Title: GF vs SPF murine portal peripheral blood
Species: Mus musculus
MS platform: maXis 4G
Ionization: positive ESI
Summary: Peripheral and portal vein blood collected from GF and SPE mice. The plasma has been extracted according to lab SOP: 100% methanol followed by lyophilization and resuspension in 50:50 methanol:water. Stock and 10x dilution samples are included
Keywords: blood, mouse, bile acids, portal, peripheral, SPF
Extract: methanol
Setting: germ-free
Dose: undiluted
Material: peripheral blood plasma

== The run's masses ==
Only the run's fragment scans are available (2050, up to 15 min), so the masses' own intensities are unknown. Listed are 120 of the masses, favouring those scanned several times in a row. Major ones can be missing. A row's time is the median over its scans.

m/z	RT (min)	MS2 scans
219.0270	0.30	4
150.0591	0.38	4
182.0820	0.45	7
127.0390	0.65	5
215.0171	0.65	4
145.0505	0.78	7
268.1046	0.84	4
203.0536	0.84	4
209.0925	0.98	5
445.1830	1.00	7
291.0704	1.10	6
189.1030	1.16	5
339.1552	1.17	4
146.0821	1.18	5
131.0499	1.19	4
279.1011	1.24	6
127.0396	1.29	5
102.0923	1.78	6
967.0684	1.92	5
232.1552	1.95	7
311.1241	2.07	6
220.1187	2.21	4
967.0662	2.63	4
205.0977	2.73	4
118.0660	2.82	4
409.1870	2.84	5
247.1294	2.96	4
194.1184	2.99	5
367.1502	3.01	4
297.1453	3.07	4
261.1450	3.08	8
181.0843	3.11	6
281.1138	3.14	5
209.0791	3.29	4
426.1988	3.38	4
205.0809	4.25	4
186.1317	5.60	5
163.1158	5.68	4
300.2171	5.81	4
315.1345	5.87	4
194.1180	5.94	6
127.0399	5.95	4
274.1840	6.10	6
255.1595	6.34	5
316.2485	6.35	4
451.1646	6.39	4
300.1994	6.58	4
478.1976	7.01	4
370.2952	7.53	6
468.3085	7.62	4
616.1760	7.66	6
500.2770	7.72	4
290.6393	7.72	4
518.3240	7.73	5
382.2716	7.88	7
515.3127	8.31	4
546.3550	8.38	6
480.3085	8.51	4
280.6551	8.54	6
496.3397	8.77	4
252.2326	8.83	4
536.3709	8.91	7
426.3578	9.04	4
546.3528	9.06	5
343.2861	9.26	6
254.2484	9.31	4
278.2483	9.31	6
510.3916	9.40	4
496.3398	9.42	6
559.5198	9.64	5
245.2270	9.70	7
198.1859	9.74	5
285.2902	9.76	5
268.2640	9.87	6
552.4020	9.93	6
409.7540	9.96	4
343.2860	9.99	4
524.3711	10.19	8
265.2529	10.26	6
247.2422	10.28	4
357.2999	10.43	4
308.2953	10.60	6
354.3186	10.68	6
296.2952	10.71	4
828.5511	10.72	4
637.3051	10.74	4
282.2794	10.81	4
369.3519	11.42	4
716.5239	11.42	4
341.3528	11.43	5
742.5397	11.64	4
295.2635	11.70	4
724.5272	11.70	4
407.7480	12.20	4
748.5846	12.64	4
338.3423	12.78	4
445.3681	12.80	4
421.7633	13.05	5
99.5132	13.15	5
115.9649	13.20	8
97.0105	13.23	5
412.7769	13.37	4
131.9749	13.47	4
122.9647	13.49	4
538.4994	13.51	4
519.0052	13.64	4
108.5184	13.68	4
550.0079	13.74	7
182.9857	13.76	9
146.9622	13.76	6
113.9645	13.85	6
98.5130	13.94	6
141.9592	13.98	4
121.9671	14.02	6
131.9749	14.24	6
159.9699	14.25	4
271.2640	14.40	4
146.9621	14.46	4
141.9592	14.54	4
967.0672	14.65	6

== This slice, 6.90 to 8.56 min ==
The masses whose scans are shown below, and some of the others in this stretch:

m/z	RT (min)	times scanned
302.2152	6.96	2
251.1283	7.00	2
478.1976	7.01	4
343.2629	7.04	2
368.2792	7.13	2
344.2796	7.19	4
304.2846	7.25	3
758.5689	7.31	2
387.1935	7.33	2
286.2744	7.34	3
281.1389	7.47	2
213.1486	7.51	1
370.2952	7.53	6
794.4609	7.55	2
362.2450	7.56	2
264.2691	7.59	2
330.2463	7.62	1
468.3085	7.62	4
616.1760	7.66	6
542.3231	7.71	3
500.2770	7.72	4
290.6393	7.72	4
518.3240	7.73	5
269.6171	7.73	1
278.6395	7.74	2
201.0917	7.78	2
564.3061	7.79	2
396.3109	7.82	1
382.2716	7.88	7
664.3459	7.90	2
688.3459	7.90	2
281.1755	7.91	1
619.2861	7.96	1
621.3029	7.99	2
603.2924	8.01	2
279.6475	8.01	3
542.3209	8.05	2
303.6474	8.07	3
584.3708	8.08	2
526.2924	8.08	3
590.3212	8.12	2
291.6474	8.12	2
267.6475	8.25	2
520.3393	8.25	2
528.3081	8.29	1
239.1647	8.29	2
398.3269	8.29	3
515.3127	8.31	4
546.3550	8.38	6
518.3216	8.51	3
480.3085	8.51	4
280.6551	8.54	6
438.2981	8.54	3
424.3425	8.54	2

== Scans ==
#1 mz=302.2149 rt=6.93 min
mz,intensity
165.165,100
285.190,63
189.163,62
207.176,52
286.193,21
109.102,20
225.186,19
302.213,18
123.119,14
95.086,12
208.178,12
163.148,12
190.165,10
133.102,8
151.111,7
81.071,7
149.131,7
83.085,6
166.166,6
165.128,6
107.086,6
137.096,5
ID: Composition C16H32NO2S+; not identified further.
Peaks:
- m/z 81.071 C6H9+
- m/z 95.086 C7H11+
- m/z 107.086 C8H11+
- m/z 109.102 C8H13+
- m/z 133.102 C10H13+
- m/z 137.096 C9H13O+
- m/z 165.128 C11H17O+
- m/z 165.165 C12H21+
- m/z 207.176 C14H23O+
- m/z 225.186 C14H25O2+ loss of C2H7NS
- m/z 285.190 C16H29O2S+ loss of NH3

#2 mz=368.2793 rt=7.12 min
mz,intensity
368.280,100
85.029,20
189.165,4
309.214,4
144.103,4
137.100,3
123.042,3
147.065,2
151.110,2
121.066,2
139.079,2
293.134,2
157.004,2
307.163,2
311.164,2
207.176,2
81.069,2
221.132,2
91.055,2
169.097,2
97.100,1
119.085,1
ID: Composition C21H38NO4+; not identified further.
Peaks:
- m/z 81.069 C6H9+
- m/z 85.029 C4H5O2+
- m/z 91.055 C7H7+
- m/z 121.066 C8H9O+
- m/z 144.103 C7H14NO2+
- m/z 147.065 C6H11O4+
- m/z 189.165 C14H21+
- m/z 207.176 C14H23O+
- m/z 368.280 C21H38NO4+ precursor

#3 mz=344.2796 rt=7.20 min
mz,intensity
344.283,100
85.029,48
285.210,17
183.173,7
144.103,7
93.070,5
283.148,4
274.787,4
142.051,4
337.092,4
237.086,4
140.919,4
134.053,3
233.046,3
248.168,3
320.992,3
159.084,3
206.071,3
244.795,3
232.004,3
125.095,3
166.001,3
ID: Composition C19H38NO4+; not identified further.
Peaks:
- m/z 85.029 C4H5O2+
- m/z 93.070 C7H9+
- m/z 142.051 C6H8NO3+
- m/z 144.103 C7H14NO2+
- m/z 344.283 C19H38NO4+ precursor

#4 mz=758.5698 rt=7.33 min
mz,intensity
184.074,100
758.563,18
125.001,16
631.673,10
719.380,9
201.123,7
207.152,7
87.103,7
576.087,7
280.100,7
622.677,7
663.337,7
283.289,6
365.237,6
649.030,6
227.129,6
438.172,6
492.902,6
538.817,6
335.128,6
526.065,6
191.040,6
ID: Level 3: PC 34:2 | C42H80NO8P | [M+H]+. Only the total of carbons and double bonds is known.
Peaks:
- m/z 125.001 C2H6O4P+
- m/z 184.074 C5H15NO4P+
- m/z 227.129 C12H19O4+
- m/z 335.128 C14H24O7P+

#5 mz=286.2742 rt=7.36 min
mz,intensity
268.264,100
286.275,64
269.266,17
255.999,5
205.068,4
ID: Ion C17H36NO2+, likely [M+H]+ of C17H35NO2; structure open.
Peaks:
- m/z 268.264 C17H34NO+ loss of H2O
- m/z 286.275 C17H36NO2+ precursor

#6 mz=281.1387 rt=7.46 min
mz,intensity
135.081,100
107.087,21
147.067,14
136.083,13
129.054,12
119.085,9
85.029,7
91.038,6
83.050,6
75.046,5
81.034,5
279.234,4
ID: Composition C15H21O5+; not identified further.
Peaks:
- m/z 81.034 C5H5O+
- m/z 83.050 C5H7O+
- m/z 85.029 C4H5O2+
- m/z 107.087 C8H11+
- m/z 129.054 C6H9O3+
- m/z 135.081 C9H11O+
- m/z 147.067 C6H11O4+
Ranked candidates for C15H22O6 [M+H-H2O]+:
- Cc1ccc(C2OC(CO)C(O)C(C(O)CO)O2)cc1C (0.09)
- Cc1ccc(C2OCC(O)C(C(O)C(O)CO)O2)c(C)c1 (0.05)
- none of these (0.86)

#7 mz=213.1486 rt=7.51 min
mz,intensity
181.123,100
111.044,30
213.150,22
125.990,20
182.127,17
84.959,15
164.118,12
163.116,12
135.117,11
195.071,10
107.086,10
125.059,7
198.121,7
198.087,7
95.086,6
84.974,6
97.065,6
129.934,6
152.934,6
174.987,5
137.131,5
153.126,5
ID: Composition C12H21O3+; not identified further.
Peaks:
- m/z 95.086 C7H11+
- m/z 97.065 C6H9O+
- m/z 107.086 C8H11+
- m/z 111.044 C6H7O2+
- m/z 135.117 C10H15+ loss of C2H6O3
- m/z 181.123 C11H17O2+ loss of CH4O
- m/z 213.150 C12H21O3+ precursor

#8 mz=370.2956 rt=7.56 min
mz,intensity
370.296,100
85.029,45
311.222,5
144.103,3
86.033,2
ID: acylcarnitine; CAR 14:1; C21H39NO4; [M+H]+.
Peaks:
- m/z 85.029 C4H5O2+
- m/z 144.103 C7H14NO2+
- m/z 311.222 C18H31O4+ loss of C3H9N
- m/z 370.296 C21H40NO4+ precursor

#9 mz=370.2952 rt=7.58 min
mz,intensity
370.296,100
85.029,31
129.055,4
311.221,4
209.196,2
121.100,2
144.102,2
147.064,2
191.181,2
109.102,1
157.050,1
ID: Level 3: CAR 14:1 | C21H39NO4 | [M+H]+.
Peaks:
- m/z 85.029 C4H5O2+
- m/z 109.102 C8H13+
- m/z 129.055 C6H9O3+
- m/z 144.102 C7H14NO2+
- m/z 157.050 C7H9O4+
- m/z 191.181 C14H23+
- m/z 370.296 C21H40NO4+ precursor

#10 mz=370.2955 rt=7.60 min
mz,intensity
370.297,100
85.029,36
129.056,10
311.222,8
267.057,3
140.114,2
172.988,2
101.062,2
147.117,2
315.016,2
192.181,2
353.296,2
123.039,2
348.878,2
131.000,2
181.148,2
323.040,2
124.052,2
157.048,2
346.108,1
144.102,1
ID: Level 3: CAR 14:1 | C21H39NO4 | [M+H]+. The chain is known only by its carbons and double bonds.
Peaks:
- m/z 85.029 C4H5O2+
- m/z 129.056 C6H9O3+
- m/z 144.102 C7H14NO2+
- m/z 147.117 C11H15+
- m/z 370.297 C21H40NO4+ precursor

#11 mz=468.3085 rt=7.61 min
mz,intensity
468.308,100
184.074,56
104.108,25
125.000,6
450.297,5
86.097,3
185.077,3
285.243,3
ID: lysophosphatidylcholine; LPC 14:0; C22H46NO7P; [M+H]+.
Peaks:
- m/z 86.097 C5H12N+
- m/z 104.108 C5H14NO+
- m/z 125.000 C2H6O4P+
- m/z 184.074 C5H15NO4P+
- m/z 285.243 C17H33O3+
- m/z 468.308 C22H47NO7P+ precursor

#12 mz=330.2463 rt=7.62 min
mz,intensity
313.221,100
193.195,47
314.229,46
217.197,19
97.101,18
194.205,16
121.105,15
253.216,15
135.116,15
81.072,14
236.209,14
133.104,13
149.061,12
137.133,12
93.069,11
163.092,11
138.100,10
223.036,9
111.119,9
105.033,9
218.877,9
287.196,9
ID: Losses from the precursor: NH3 to 313.221. Low-mass fragments fit 137.133 C10H17+. Tentative formulas, best first: C18H36NO2S+ 0.40. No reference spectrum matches.

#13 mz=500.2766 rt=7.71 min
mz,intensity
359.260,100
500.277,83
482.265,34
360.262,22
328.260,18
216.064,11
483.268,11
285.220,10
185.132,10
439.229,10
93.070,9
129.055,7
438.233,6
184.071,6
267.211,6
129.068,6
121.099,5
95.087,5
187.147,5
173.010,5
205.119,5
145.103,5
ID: Precursor ion composition C25H43NO7P+; no structure assigned.
Peaks:
- m/z 93.070 C7H9+
- m/z 129.055 C6H9O3+
- m/z 145.103 C11H13+
- m/z 216.064 C5H15NO6P+
- m/z 267.211 C20H27+
- m/z 359.260 C23H35O3+
- m/z 500.277 C25H43NO7P+ precursor

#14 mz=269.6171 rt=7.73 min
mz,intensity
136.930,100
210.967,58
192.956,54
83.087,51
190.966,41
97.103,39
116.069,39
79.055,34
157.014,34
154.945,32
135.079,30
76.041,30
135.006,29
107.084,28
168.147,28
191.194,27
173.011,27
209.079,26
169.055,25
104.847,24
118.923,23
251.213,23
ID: No confident formula. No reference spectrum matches.

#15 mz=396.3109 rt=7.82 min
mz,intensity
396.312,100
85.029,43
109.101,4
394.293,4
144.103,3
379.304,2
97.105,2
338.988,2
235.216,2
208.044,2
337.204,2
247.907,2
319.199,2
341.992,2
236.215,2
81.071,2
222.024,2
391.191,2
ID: Composition C23H42NO4+; not identified further.
Peaks:
- m/z 85.029 C4H5O2+
- m/z 109.101 C8H13+
- m/z 144.103 C7H14NO2+
- m/z 396.312 C23H42NO4+ precursor

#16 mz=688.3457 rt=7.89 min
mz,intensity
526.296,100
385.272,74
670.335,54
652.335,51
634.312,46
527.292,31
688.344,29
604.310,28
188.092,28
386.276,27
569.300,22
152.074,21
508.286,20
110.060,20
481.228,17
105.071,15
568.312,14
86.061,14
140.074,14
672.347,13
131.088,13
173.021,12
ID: Losses from the precursor: C6H10O5 to 526.296, C6H12O6 to 508.286. Low-mass fragments fit 86.061 C4H8NO+. No confident formula. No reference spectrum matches.

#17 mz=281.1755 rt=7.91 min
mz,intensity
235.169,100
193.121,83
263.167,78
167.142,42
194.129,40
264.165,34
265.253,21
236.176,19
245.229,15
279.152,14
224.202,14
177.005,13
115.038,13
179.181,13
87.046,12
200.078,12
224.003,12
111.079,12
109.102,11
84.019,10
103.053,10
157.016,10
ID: Losses from the precursor: H2O to 263.167. Low-mass fragments fit 109.102 C8H13+. No confident formula. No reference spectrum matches.

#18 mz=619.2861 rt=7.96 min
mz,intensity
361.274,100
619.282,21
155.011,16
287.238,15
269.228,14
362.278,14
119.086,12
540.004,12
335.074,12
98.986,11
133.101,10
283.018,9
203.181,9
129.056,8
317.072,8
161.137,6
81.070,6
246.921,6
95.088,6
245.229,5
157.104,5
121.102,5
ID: A weak lead: LPI 18:2, C27H49O12P, [M+Na]+. This ion alone may not settle the call.
Peaks:
- m/z 81.070 C6H9+
- m/z 119.086 C9H11+
- m/z 121.102 C9H13+
- m/z 129.056 C6H9O3+
- m/z 133.101 C10H13+
- m/z 203.181 C15H23+
- m/z 269.228 C20H29+
- m/z 287.238 C20H31O+
- m/z 619.282 C27H49NaO12P+ precursor

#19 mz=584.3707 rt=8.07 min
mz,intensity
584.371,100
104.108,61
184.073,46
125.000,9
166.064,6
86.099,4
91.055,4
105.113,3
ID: Level 3: LPC 23:5 | C31H54NO7P | [M+H]+.
Peaks:
- m/z 91.055 C7H7+
- m/z 104.108 C5H14NO+
- m/z 125.000 C2H6O4P+
- m/z 166.064 C5H13NO3P+
- m/z 584.371 C31H55NO7P+ precursor

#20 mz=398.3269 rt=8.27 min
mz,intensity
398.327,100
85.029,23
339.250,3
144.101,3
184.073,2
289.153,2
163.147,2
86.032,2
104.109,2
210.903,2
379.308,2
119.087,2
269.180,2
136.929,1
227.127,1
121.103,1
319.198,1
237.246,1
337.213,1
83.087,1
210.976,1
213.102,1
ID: Composition C23H44NO4+; not identified further.
Peaks:
- m/z 85.029 C4H5O2+
- m/z 104.109 C5H14NO+
- m/z 119.087 C9H11+
- m/z 121.103 C9H13+
- m/z 398.327 C23H44NO4+ precursor

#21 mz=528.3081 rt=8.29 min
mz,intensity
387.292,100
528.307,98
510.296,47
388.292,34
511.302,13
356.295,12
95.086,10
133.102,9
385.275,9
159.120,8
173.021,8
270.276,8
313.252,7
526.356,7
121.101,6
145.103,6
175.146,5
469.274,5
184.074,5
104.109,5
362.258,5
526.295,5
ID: Level 3: LPE 22:5 | C27H46NO7P | [M+H]+.
Peaks:
- m/z 95.086 C7H11+
- m/z 121.101 C9H13+
- m/z 133.102 C10H13+
- m/z 145.103 C11H13+
- m/z 387.292 C25H39O3+
- m/z 469.274 C25H42O6P+ loss of C2H5NO
- m/z 528.307 C27H47NO7P+ precursor

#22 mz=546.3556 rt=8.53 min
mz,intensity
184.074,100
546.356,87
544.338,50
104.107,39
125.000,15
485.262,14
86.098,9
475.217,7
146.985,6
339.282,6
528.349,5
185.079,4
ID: A weak lead: LPC 20:3, C28H52NO7P, [M+H]+.
Peaks:
- m/z 86.098 C5H12N+
- m/z 104.107 C5H14NO+
- m/z 125.000 C2H6O4P+
- m/z 146.985 C4H4O4P+
- m/z 184.074 C5H15NO4P+
- m/z 528.349 C28H51NO6P+ loss of H2O
- m/z 546.356 C28H53NO7P+ precursor

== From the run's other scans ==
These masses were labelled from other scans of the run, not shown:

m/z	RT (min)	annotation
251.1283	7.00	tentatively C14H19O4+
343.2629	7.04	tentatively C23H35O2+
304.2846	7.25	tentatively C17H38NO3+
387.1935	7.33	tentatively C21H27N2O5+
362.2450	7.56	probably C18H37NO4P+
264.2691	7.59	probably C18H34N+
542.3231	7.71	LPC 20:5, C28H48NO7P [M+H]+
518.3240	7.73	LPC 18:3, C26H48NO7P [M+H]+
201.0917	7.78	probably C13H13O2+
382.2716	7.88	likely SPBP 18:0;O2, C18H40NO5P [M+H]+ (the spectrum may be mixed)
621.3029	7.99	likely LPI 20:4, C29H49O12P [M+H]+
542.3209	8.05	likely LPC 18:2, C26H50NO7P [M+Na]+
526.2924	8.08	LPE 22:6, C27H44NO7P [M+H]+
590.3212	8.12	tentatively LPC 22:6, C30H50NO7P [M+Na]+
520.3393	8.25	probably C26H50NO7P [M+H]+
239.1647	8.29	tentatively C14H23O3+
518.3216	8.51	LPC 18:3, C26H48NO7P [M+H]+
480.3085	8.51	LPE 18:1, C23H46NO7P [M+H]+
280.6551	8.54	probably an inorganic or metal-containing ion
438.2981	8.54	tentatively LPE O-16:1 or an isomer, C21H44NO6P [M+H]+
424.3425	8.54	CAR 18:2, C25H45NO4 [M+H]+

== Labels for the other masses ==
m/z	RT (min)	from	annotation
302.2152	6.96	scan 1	C16H32NO2S+
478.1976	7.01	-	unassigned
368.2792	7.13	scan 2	C21H38NO4+
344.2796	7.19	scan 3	C19H38NO4+
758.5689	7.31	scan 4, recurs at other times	PC 34:2, C42H80NO8P [M+H]+ (perhaps background, or a peak's tail)
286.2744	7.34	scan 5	probably C17H35NO2 [M+H]+
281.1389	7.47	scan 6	C15H21O5+
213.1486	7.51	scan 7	C12H21O3+
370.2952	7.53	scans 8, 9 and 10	CAR 14:1, C21H39NO4 [M+H]+
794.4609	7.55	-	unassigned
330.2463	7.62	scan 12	unassigned
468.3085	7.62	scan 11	LPC 14:0, C22H46NO7P [M+H]+
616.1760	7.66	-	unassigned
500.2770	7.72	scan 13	C25H43NO7P+
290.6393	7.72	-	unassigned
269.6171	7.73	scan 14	unassigned
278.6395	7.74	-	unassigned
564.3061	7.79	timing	probably [M+Na]+ of the molecule that gives 542.3231 (LPC 20:5)
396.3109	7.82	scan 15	C23H42NO4+
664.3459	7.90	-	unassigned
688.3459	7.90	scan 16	unassigned
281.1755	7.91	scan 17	unassigned
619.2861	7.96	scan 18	tentatively LPI 18:2, C27H49O12P [M+Na]+
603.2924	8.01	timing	probably [M+H-H2O]+ of the molecule that gives 621.3029 (likely LPI 20:4)
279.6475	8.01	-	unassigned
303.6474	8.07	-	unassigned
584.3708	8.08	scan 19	LPC 23:5, C31H54NO7P [M+H]+
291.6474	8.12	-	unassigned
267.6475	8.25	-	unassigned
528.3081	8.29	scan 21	LPE 22:5, C27H46NO7P [M+H]+
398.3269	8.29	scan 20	C23H44NO4+
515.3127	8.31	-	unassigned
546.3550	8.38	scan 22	tentatively LPC 20:3, C28H52NO7P [M+H]+

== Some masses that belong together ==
- At 7.71 min, 2 masses probably come from one molecule, LPC 20:5 (C28H48NO7P): 542.3231 [M+H]+ and 564.3061 [M+Na]+.
- At 7.99 min, 2 masses probably come from one molecule, likely LPI 20:4 (C29H49O12P): 621.3029 [M+H]+ and 603.2924 [M+H-H2O]+.